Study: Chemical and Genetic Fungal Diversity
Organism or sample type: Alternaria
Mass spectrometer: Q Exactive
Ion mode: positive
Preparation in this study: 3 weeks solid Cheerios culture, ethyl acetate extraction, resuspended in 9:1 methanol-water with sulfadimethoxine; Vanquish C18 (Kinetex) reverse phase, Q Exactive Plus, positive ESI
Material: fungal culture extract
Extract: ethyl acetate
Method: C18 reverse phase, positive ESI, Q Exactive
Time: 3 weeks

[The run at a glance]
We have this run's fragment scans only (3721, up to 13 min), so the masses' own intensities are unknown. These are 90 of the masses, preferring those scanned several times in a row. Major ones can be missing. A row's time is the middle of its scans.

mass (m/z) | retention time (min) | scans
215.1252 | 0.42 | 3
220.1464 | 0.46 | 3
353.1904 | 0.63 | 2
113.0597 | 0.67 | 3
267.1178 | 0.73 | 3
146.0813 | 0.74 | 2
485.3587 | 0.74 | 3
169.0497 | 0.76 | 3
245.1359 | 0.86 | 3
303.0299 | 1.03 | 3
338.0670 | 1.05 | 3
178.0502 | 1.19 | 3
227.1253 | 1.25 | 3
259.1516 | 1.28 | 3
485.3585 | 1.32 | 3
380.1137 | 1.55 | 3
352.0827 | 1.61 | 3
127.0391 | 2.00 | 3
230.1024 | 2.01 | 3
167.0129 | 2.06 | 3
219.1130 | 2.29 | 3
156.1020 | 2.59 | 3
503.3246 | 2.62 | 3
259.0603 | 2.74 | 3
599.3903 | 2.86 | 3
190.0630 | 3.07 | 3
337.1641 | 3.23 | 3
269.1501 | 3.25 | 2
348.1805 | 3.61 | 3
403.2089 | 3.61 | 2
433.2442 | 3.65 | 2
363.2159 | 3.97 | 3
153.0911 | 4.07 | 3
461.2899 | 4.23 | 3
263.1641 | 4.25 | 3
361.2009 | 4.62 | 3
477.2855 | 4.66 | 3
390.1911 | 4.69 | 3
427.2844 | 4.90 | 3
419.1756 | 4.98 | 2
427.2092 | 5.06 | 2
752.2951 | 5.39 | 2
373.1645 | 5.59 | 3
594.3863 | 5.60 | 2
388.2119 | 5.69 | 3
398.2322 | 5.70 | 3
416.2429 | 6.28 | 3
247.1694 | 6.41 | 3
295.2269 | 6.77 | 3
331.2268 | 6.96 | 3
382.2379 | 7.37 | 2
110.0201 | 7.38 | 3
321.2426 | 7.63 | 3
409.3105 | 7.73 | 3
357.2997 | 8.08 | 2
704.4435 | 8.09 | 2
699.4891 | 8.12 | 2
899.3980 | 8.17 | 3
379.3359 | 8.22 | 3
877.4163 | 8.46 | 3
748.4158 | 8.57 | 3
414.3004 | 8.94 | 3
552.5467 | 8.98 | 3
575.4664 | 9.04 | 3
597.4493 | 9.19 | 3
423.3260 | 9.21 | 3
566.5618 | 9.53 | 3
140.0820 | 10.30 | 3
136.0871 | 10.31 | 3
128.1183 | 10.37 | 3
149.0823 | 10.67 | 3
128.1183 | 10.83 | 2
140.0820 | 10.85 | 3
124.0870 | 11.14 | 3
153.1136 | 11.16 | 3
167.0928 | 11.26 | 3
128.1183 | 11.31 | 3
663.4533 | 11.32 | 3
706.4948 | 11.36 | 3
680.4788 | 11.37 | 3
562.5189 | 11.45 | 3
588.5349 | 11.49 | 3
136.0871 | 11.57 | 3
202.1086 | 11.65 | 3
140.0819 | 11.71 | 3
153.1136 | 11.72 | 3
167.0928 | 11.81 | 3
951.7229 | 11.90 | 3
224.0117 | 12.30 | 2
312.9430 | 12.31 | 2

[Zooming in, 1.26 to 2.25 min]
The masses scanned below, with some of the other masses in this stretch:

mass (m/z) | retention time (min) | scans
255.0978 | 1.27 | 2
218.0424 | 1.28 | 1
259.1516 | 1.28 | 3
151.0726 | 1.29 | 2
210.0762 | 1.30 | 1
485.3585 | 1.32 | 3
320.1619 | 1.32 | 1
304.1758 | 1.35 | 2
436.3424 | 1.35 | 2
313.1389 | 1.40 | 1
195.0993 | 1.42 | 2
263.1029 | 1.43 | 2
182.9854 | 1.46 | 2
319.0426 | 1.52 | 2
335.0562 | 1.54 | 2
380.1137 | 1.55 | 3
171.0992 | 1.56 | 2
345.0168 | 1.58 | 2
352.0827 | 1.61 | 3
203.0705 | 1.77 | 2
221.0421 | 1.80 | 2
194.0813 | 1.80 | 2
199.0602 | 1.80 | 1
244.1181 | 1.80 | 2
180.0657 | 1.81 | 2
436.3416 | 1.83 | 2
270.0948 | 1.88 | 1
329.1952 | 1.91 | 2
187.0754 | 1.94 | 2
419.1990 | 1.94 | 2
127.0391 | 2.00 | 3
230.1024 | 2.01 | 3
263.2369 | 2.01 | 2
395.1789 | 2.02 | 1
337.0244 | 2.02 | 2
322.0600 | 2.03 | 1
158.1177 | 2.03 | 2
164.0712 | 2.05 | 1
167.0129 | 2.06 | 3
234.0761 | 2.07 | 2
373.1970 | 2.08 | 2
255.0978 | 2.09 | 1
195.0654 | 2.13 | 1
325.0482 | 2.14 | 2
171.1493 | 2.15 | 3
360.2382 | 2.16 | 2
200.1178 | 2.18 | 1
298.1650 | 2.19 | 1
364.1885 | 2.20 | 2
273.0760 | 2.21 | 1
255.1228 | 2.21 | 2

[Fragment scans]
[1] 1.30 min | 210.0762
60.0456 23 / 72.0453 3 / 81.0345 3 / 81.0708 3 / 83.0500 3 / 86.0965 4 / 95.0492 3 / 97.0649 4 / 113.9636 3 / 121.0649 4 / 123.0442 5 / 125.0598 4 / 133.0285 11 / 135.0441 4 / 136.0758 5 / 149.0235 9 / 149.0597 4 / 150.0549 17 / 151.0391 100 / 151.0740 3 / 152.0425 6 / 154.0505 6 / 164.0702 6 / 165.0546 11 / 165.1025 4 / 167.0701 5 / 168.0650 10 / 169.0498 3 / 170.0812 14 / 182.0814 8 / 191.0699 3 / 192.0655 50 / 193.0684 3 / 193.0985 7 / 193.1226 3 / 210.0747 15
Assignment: C10H12NO4+; most likely C10H11NO4 as [M+H]+. No structure assigned. (p = 0.87).
Peak assignments: 123.0442 = C7H7O2+ (loss of C3H5NO2) | 133.0285 = C8H5O2+ (loss of C2H7NO2) | 135.0441 = C8H7O2+ (loss of C2H5NO2) | 136.0758 = C8H10NO+ (loss of C2H2O3) | 149.0235 = C8H5O3+ (loss of C2H7NO) | 150.0549 = C8H8NO2+ (loss of C2H4O2) | 151.0391 = C8H7O3+ (loss of C2H5NO) | 154.0505 = C7H8NO3+ (loss of C3H4O) | 164.0702 = C9H10NO2+ (loss of CH2O2) | 165.0546 = C9H9O3+ (loss of CH3NO) | 167.0701 = C9H11O3+ (loss of HNCO) | 168.0650 = C8H10NO3+ (loss of C2H2O) | 182.0814 = C9H12NO3+ (loss of CO) | 192.0655 = C10H10NO3+ (loss of H2O) | 210.0747 = C10H12NO4+ (precursor)

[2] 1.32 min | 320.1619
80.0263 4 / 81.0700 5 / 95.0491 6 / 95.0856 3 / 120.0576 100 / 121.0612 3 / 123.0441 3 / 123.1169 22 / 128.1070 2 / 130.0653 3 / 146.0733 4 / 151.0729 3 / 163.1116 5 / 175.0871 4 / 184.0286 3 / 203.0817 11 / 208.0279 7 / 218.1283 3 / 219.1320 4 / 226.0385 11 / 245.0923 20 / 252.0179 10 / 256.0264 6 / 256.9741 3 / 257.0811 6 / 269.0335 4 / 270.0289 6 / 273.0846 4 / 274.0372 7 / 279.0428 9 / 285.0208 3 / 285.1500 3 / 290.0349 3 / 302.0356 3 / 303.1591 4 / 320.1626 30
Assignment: Small ions: 123.1169 C9H15+, 95.0491 C6H7O+, 81.0700 C6H9+.

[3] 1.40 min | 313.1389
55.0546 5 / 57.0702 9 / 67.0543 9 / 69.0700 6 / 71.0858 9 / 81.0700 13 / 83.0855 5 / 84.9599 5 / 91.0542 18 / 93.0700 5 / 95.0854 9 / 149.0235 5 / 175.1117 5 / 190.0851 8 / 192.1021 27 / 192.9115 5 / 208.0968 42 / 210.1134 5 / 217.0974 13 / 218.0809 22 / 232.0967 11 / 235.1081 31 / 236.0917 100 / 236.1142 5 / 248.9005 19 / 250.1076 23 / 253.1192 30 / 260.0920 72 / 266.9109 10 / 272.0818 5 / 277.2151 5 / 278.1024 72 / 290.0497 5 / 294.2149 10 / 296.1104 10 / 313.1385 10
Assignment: C14H21N2O6+; most likely C14H20N2O6 as [M+H]+. No structure assigned. (p = 0.81).
Peak assignments: 55.0546 = C4H7+ | 57.0702 = C4H9+ | 67.0543 = C5H7+ | 69.0700 = C5H9+ | 71.0858 = C5H11+ | 81.0700 = C6H9+ | 83.0855 = C6H11+ | 91.0542 = C7H7+ | 93.0700 = C7H9+ | 95.0854 = C7H11+ | 149.0235 = C8H5O3+ | 175.1117 = C12H15O+ | 192.1021 = C11H14NO2+ | 208.0968 = C11H14NO3+ | 210.1134 = C11H16NO3+ | 217.0974 = C12H13N2O2+ | 218.0809 = C12H12NO3+ | 232.0967 = C13H14NO3+ | 235.1081 = C12H15N2O3+ (loss of C2H6O3) | 236.0917 = C12H14NO4+ (loss of C2H7NO2) | 250.1076 = C13H16NO4+ (loss of CH5NO2) | 253.1192 = C12H17N2O4+ (loss of C2H4O2) | 260.0920 = C14H14NO4+ (loss of 2 H2O + NH3) | 278.1024 = C14H16NO5+ (loss of H2O + NH3) | 313.1385 = C14H21N2O6+ (precursor)

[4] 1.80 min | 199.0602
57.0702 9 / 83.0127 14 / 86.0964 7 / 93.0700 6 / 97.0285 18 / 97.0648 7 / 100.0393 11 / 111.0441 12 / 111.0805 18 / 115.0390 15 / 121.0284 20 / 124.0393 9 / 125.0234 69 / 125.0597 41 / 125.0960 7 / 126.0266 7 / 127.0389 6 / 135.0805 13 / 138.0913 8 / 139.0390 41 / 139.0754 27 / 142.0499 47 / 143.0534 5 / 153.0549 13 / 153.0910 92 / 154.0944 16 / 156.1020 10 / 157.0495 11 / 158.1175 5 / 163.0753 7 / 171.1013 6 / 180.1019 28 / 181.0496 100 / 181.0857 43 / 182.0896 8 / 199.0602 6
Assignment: C9H11O5+; most likely C9H10O5 as [M+H]+. No structure assigned. (p = 0.97).
Peak assignments: 83.0127 = C4H3O2+ | 93.0700 = C7H9+ | 97.0285 = C5H5O2+ | 97.0648 = C6H9O+ | 111.0441 = C6H7O2+ (loss of C3H4O3) | 111.0805 = C7H11O+ (loss of C2O4) | 115.0390 = C5H7O3+ (loss of C4H4O2) | 121.0284 = C7H5O2+ (loss of C2H6O3) | 125.0234 = C6H5O3+ (loss of C3H6O2) | 125.0597 = C7H9O2+ (loss of C2H2O3) | 127.0389 = C6H7O3+ (loss of C3H4O2) | 139.0390 = C7H7O3+ (loss of C2H4O2) | 153.0549 = C8H9O3+ (loss of CH2O2) | 157.0495 = C7H9O4+ (loss of C2H2O) | 181.0496 = C9H9O4+ (loss of H2O) | 199.0602 = C9H11O5+ (precursor)

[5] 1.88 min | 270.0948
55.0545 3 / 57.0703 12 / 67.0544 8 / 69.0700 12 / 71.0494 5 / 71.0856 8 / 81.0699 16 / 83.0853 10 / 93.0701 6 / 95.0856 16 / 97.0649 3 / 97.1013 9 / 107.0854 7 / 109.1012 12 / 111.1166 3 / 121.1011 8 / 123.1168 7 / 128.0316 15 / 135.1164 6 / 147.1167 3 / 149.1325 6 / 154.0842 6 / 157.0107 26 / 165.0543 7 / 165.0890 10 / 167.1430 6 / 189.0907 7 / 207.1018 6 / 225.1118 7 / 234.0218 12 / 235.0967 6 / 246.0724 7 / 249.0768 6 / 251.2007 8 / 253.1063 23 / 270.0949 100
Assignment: Ion formula C10H17NNaO6+; adduct and structure open. Another ion of the same compound would help confirm this. (p = 0.95).
Peak assignments: 55.0545 = C4H7+ | 57.0703 = C4H9+ | 67.0544 = C5H7+ | 69.0700 = C5H9+ | 71.0494 = C4H7O+ | 71.0856 = C5H11+ | 81.0699 = C6H9+ | 83.0853 = C6H11+ | 93.0701 = C7H9+ | 95.0856 = C7H11+ | 97.0649 = C6H9O+ | 97.1013 = C7H13+ | 107.0854 = C8H11+ | 109.1012 = C8H13+ | 111.1166 = C8H15+ | 121.1011 = C9H13+ | 123.1168 = C9H15+ | 128.0316 = C3H7NNaO3+ | 154.0842 = C6H13NNaO2+ | 157.0107 = C4H6NaO5+ | 165.0543 = C9H9O3+ | 165.0890 = C8H14NaO2+ | 270.0949 = C10H17NNaO6+ (precursor)

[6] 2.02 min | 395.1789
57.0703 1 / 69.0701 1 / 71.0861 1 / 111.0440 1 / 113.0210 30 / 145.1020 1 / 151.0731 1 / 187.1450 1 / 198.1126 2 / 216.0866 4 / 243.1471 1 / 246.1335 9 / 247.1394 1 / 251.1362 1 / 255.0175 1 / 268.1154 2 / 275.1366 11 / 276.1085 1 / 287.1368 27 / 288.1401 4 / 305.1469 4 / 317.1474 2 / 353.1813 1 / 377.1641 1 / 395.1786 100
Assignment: Tentative composition C17H28N2NaO7+. (p = 0.68).
Peak assignments: 113.0210 = C3H6NaO3+ | 198.1126 = C10H16NO3+ | 216.0866 = C9H14NO5+ | 243.1471 = C13H20N2NaO+ | 246.1335 = C11H20NO5+ | 268.1154 = C11H19NNaO5+ | 275.1366 = C13H20N2NaO3+ | 287.1368 = C14H20N2NaO3+ | 305.1469 = C14H22N2NaO4+ (loss of C3H6O3) | 317.1474 = C15H22N2NaO4+ (loss of C2H6O3) | 395.1786 = C17H28N2NaO7+ (precursor)

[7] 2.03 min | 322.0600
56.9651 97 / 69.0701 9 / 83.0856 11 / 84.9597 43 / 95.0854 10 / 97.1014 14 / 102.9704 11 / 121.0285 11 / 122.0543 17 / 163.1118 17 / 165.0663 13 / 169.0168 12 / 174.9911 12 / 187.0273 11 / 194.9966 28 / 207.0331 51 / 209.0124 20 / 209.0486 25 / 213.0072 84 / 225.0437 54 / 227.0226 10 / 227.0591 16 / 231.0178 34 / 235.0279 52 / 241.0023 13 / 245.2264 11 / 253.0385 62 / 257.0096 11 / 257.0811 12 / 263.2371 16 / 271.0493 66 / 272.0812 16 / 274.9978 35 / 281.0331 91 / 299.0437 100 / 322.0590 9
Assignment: Probably not a sample metabolite as such: calcium adduct ion, CaC13H16NO6+. (p = 0.72)

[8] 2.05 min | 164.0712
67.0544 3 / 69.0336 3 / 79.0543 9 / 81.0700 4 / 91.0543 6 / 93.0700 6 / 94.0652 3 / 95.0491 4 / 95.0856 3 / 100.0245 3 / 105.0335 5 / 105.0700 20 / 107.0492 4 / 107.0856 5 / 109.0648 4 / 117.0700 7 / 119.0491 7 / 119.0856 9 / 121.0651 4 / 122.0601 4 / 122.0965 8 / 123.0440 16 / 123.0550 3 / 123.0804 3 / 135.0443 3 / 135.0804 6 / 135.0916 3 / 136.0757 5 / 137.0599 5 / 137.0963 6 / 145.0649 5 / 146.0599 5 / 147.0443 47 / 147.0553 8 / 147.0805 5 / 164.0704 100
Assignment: Tentative composition C9H10NO2+. (p = 0.78).
Peak assignments: 67.0544 = C5H7+ (loss of C4H3NO2) | 69.0336 = C4H5O+ (loss of C5H5NO) | 79.0543 = C6H7+ (loss of C3H3NO2) | 81.0700 = C6H9+ (loss of C3HNO2) | 91.0543 = C7H7+ (loss of C2H3NO2) | 93.0700 = C7H9+ (loss of C2HNO2) | 94.0652 = C6H8N+ (loss of C3H2O2) | 95.0491 = C6H7O+ (loss of C3H3NO) | 105.0335 = C7H5O+ (loss of C2H5NO) | 105.0700 = C8H9+ (loss of CHNO2) | 107.0492 = C7H7O+ (loss of C2H3NO) | 109.0648 = C7H9O+ (loss of C2HNO) | 119.0491 = C8H7O+ (loss of CH3NO) | 121.0651 = C8H9O+ (loss of HNCO) | 122.0601 = C7H8NO+ (loss of C2H2O) | 123.0440 = C7H7O2+ (loss of C2H3N) | 135.0443 = C8H7O2+ (loss of CH3N) | 136.0757 = C8H10NO+ (loss of CO) | 137.0599 = C8H9O2+ (loss of HCN) | 146.0599 = C9H8NO+ (loss of H2O) | 147.0443 = C9H7O2+ (loss of NH3) | 164.0704 = C9H10NO2+ (precursor)

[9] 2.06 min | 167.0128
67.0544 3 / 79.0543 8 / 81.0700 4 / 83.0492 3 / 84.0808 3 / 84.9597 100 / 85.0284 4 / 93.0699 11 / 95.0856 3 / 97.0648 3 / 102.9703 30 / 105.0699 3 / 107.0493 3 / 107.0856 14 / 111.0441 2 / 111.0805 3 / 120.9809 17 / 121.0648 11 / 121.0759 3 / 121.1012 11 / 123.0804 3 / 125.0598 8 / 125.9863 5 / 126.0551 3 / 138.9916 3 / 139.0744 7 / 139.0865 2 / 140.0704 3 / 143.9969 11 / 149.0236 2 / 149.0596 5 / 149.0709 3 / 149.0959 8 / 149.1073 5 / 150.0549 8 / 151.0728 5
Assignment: Probably not a sample metabolite as such: calcium adduct ion, CaC5H7N2O2+. A better scan would help confirm this. (p = 0.87)

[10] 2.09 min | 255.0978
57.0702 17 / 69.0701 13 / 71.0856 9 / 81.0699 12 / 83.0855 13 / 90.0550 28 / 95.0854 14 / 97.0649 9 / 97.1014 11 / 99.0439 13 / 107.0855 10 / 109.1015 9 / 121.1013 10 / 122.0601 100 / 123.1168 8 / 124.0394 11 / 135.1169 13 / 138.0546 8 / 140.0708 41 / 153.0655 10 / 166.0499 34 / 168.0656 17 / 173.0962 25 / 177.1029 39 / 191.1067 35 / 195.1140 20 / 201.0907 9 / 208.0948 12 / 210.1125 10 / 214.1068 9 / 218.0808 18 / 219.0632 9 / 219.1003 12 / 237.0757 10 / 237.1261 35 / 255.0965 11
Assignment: Tentative composition C11H15N2O5+. The call may need more than this one scan. (p = 0.61).
Possible structures for C11H15N2O5 [M]+ (probability): Nicotinamide riboside, NC(=O)c1ccc[n+](C2OC(CO)C(O)C2O)c1 (0.51) | other (0.49)
Peak assignments: 57.0702 = C4H9+ | 69.0701 = C5H9+ | 71.0856 = C5H11+ | 81.0699 = C6H9+ | 83.0855 = C6H11+ | 90.0550 = C3H8NO2+ | 95.0854 = C7H11+ | 97.0649 = C6H9O+ | 97.1014 = C7H13+ | 99.0439 = C5H7O2+ | 107.0855 = C8H11+ | 109.1015 = C8H13+ | 121.1013 = C9H13+ | 122.0601 = C7H8NO+ | 123.1168 = C9H15+ | 124.0394 = C6H6NO2+ | 135.1169 = C10H15+ | 138.0546 = C7H8NO2+ | 140.0708 = C7H10NO2+ | 153.0655 = C7H9N2O2+ | 166.0499 = C8H8NO3+ (loss of C3H7NO2) | 168.0656 = C8H10NO3+ (loss of C3H5NO2) | 177.1029 = C10H13N2O+ (loss of CH2O4) | 255.0965 = C11H15N2O5+ (precursor)

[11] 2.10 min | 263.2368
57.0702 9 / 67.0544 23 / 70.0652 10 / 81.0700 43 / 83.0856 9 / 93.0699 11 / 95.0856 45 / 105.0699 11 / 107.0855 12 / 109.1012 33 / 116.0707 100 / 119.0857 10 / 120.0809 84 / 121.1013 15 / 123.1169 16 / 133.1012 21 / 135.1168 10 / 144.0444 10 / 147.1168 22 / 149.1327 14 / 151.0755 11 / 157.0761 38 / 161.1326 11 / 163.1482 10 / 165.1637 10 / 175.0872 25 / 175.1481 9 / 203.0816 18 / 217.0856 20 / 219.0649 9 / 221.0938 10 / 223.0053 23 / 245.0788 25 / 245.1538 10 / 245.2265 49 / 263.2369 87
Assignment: Losses from the precursor: H2O to 245.2265. Small ions: 165.1637 C12H21+, 163.1482 C12H19+, 161.1326 C12H17+, 149.1327 C11H17+, 147.1168 C11H15+, 135.1168 C10H15+, 133.1012 C10H13+, 123.1169 C9H15+, 121.1013 C9H13+, 119.0857 C9H11+, 109.1012 C8H13+, 107.0855 C8H11+, 105.0699 C8H9+, 95.0856 C7H11+, 93.0699 C7H9+, 83.0856 C6H11+, 81.0700 C6H9+, 67.0544 C5H7+, 57.0702 C4H9+.

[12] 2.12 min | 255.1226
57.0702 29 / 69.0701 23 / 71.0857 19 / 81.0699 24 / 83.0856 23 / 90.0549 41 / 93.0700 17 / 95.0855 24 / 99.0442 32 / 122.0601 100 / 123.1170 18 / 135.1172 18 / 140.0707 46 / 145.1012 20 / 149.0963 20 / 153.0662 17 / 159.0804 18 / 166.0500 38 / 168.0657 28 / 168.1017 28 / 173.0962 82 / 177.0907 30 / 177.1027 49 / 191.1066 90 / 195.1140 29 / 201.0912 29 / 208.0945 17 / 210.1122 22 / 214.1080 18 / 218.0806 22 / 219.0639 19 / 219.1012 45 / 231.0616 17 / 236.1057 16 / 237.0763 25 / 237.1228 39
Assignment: Ion formula C13H19O5+; adduct and structure open. Another ion of the same compound would help confirm this. (p = 0.97).
Peak assignments: 57.0702 = C4H9+ | 69.0701 = C5H9+ | 71.0857 = C5H11+ | 81.0699 = C6H9+ | 83.0856 = C6H11+ | 93.0700 = C7H9+ | 95.0855 = C7H11+ | 99.0442 = C5H7O2+ | 123.1170 = C9H15+ | 135.1172 = C10H15+ | 145.1012 = C11H13+ | 149.0963 = C10H13O+ | 159.0804 = C11H11O+ | 173.0962 = C12H13O+ | 177.0907 = C11H13O2+ (loss of C2H6O3) | 191.1066 = C12H15O2+ (loss of CH2O2 + H2O) | 201.0912 = C13H13O2+ (loss of 3 H2O) | 219.1012 = C13H15O3+ (loss of 2 H2O)

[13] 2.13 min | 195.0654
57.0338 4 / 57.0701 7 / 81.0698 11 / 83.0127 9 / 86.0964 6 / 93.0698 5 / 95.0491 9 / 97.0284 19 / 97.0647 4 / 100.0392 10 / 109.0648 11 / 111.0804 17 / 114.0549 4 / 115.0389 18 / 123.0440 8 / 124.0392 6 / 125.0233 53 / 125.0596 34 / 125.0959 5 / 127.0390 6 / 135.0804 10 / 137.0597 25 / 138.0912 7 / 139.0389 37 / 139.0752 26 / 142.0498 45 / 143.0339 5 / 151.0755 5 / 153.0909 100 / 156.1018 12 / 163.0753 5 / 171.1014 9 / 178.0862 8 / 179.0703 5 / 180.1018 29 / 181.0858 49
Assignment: C10H11O4+; most likely C10H10O4 as [M+H]+. No structure assigned. (p = 0.80).
Peak assignments: 57.0338 = C3H5O+ | 81.0698 = C6H9+ | 83.0127 = C4H3O2+ | 93.0698 = C7H9+ | 95.0491 = C6H7O+ | 97.0284 = C5H5O2+ (loss of C5H6O2) | 97.0647 = C6H9O+ (loss of C4H2O3) | 109.0648 = C7H9O+ (loss of C3H2O3) | 111.0804 = C7H11O+ (loss of C3O3) | 115.0389 = C5H7O3+ (loss of C5H4O) | 123.0440 = C7H7O2+ (loss of C3H4O2) | 125.0233 = C6H5O3+ (loss of C4H6O) | 125.0596 = C7H9O2+ (loss of C3H2O2) | 127.0390 = C6H7O3+ (loss of C4H4O) | 137.0597 = C8H9O2+ (loss of C2H2O2) | 139.0389 = C7H7O3+ (loss of C3H4O) | 139.0752 = C8H11O2+ (loss of C2O2) | 143.0339 = C6H7O4+ (loss of C4H4) | 151.0755 = C9H11O2+ (loss of CO2)

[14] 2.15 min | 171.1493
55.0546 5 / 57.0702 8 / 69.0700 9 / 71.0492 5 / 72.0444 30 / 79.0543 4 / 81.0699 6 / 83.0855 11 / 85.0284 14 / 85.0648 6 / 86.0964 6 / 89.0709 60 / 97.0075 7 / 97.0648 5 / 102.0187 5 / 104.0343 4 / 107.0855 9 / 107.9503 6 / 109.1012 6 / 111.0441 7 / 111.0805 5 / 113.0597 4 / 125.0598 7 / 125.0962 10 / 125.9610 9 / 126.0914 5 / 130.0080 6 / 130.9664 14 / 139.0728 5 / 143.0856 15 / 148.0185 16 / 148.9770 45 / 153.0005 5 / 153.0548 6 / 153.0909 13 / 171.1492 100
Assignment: [M+H]+ of C9H18N2O; a weak lead is 3-Cyclohexyl-1,1-dimethylurea, CN(C)C(=O)NC1CCCCC1 or something close to it.

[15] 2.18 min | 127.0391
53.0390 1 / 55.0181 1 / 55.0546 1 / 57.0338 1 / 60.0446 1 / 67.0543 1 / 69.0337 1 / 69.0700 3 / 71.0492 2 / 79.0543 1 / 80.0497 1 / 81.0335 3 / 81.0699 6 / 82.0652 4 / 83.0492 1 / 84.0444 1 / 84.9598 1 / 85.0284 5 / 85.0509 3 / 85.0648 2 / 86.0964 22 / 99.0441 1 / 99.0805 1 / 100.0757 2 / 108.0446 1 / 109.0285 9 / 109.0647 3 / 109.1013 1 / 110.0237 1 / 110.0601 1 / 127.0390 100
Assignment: Losses from the precursor: H2O to 109.0285, C2H2O to 85.0284, CH2O2 to 81.0335. Small ions: 109.0285 C6H5O2+, 99.0441 C5H7O2+, 85.0284 C4H5O2+, 81.0335 C5H5O+, 71.0492 C4H7O+, 67.0543 C5H7+, 53.0390 C4H5+.

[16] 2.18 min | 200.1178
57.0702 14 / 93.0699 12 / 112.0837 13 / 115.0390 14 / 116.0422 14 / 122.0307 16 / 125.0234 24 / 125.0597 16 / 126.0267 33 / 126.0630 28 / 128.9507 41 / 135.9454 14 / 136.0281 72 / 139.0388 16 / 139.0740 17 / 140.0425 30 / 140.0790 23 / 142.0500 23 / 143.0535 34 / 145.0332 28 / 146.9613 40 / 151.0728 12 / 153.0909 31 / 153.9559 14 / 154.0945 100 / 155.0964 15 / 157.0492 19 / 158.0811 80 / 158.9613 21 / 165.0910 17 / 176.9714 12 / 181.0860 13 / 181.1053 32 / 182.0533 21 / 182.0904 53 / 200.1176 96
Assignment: Small ions: 93.0699 C7H9+, 57.0702 C4H9+.

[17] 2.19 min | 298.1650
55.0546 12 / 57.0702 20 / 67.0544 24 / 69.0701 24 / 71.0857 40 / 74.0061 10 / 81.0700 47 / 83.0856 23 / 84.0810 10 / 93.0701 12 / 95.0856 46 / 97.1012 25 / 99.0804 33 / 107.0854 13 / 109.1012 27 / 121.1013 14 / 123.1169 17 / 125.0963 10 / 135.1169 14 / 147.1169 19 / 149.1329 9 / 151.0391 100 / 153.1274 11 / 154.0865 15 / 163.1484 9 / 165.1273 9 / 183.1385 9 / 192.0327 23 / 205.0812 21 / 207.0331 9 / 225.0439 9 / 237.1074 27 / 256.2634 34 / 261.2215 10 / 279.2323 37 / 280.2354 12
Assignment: C15H24NO5+; most likely C15H20O5 as [M+NH4]+. No structure assigned. (p = 0.79).
Peak assignments: 55.0546 = C4H7+ | 57.0702 = C4H9+ | 67.0544 = C5H7+ | 69.0701 = C5H9+ | 71.0857 = C5H11+ | 81.0700 = C6H9+ | 83.0856 = C6H11+ | 93.0701 = C7H9+ | 95.0856 = C7H11+ | 97.1012 = C7H13+ | 99.0804 = C6H11O+ | 107.0854 = C8H11+ | 109.1012 = C8H13+ | 121.1013 = C9H13+ | 123.1169 = C9H15+ | 125.0963 = C8H13O+ | 135.1169 = C10H15+ | 147.1169 = C11H15+ | 149.1329 = C11H17+ | 151.0391 = C8H7O3+ | 153.1274 = C10H17O+ | 154.0865 = C8H12NO2+ | 163.1484 = C12H19+ | 165.1273 = C11H17O+ | 183.1385 = C11H19O2+

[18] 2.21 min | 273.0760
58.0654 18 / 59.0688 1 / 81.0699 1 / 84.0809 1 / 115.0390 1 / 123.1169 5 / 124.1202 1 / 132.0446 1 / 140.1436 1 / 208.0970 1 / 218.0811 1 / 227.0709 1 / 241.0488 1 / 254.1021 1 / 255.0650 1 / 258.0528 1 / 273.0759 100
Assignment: Tentative composition C15H13O5+.

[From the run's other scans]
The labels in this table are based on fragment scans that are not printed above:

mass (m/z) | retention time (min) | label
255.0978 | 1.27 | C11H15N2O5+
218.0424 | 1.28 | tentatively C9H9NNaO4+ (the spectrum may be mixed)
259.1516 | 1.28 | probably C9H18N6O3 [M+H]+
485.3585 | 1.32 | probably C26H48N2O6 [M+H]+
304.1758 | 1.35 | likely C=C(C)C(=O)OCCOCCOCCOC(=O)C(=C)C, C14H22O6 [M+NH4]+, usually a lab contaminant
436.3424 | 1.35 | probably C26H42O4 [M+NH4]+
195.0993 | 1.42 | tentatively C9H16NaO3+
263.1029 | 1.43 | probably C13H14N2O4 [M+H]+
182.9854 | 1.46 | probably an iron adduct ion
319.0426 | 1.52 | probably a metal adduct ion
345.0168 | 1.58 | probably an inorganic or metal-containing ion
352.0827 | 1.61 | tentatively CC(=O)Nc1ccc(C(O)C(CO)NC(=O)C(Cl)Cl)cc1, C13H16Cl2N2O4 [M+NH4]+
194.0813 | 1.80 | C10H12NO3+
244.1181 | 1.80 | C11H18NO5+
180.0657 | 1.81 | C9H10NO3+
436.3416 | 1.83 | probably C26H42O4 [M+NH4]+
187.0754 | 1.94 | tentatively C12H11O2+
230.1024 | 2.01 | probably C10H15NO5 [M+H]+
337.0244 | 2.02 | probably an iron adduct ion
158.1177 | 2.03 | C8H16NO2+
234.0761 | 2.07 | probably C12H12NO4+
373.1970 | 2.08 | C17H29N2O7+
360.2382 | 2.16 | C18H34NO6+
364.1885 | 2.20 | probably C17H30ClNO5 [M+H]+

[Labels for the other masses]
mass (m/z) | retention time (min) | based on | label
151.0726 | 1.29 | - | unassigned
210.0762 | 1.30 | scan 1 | probably C10H11NO4 [M+H]+
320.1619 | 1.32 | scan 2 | unassigned
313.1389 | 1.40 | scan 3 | probably C14H20N2O6 [M+H]+
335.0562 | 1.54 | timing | probably [M+H]+ of the molecule that gives 352.0827 (tentatively CC(=O)Nc1ccc(C(O)C(CO)NC(=O)C(Cl)Cl)cc1)
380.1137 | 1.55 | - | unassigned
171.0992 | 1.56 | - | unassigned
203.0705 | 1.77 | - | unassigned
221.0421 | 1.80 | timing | probably [M+Na]+ of the molecule that gives 199.0602 (C9H10O5)
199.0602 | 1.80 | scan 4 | probably C9H10O5 [M+H]+
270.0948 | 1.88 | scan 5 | probably C10H17NNaO6+
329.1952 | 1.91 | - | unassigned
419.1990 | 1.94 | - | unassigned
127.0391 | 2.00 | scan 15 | unassigned
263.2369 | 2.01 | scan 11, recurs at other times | unassigned (perhaps background, or a peak's tail)
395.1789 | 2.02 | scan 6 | tentatively C17H28N2NaO7+
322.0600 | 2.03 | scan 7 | probably a calcium adduct ion
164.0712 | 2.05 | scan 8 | tentatively C9H10NO2+
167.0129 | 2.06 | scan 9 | probably a calcium adduct ion
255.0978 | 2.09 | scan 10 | tentatively C11H15N2O5+
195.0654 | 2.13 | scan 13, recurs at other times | probably C10H10O4 [M+H]+ (perhaps background, or a peak's tail)
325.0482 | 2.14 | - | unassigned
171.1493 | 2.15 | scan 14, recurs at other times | tentatively 3-Cyclohexyl-1,1-dimethylurea or an isomer, C9H18N2O [M+H]+ (perhaps background, or a peak's tail)
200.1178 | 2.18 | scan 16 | unassigned
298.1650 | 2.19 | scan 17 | probably C15H20O5 [M+NH4]+
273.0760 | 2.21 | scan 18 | tentatively C15H13O5+
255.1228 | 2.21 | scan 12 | probably C13H19O5+

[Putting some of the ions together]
- At 1.61 min, 2 masses probably come from one molecule, tentatively CC(=O)Nc1ccc(C(O)C(CO)NC(=O)C(Cl)Cl)cc1 (C13H16Cl2N2O4): 352.0827 [M+NH4]+ and 335.0562 [M+H]+.
- At 1.80 min, 2 masses probably come from one molecule, C9H10O5: 199.0602 [M+H]+ and 221.0421 [M+Na]+.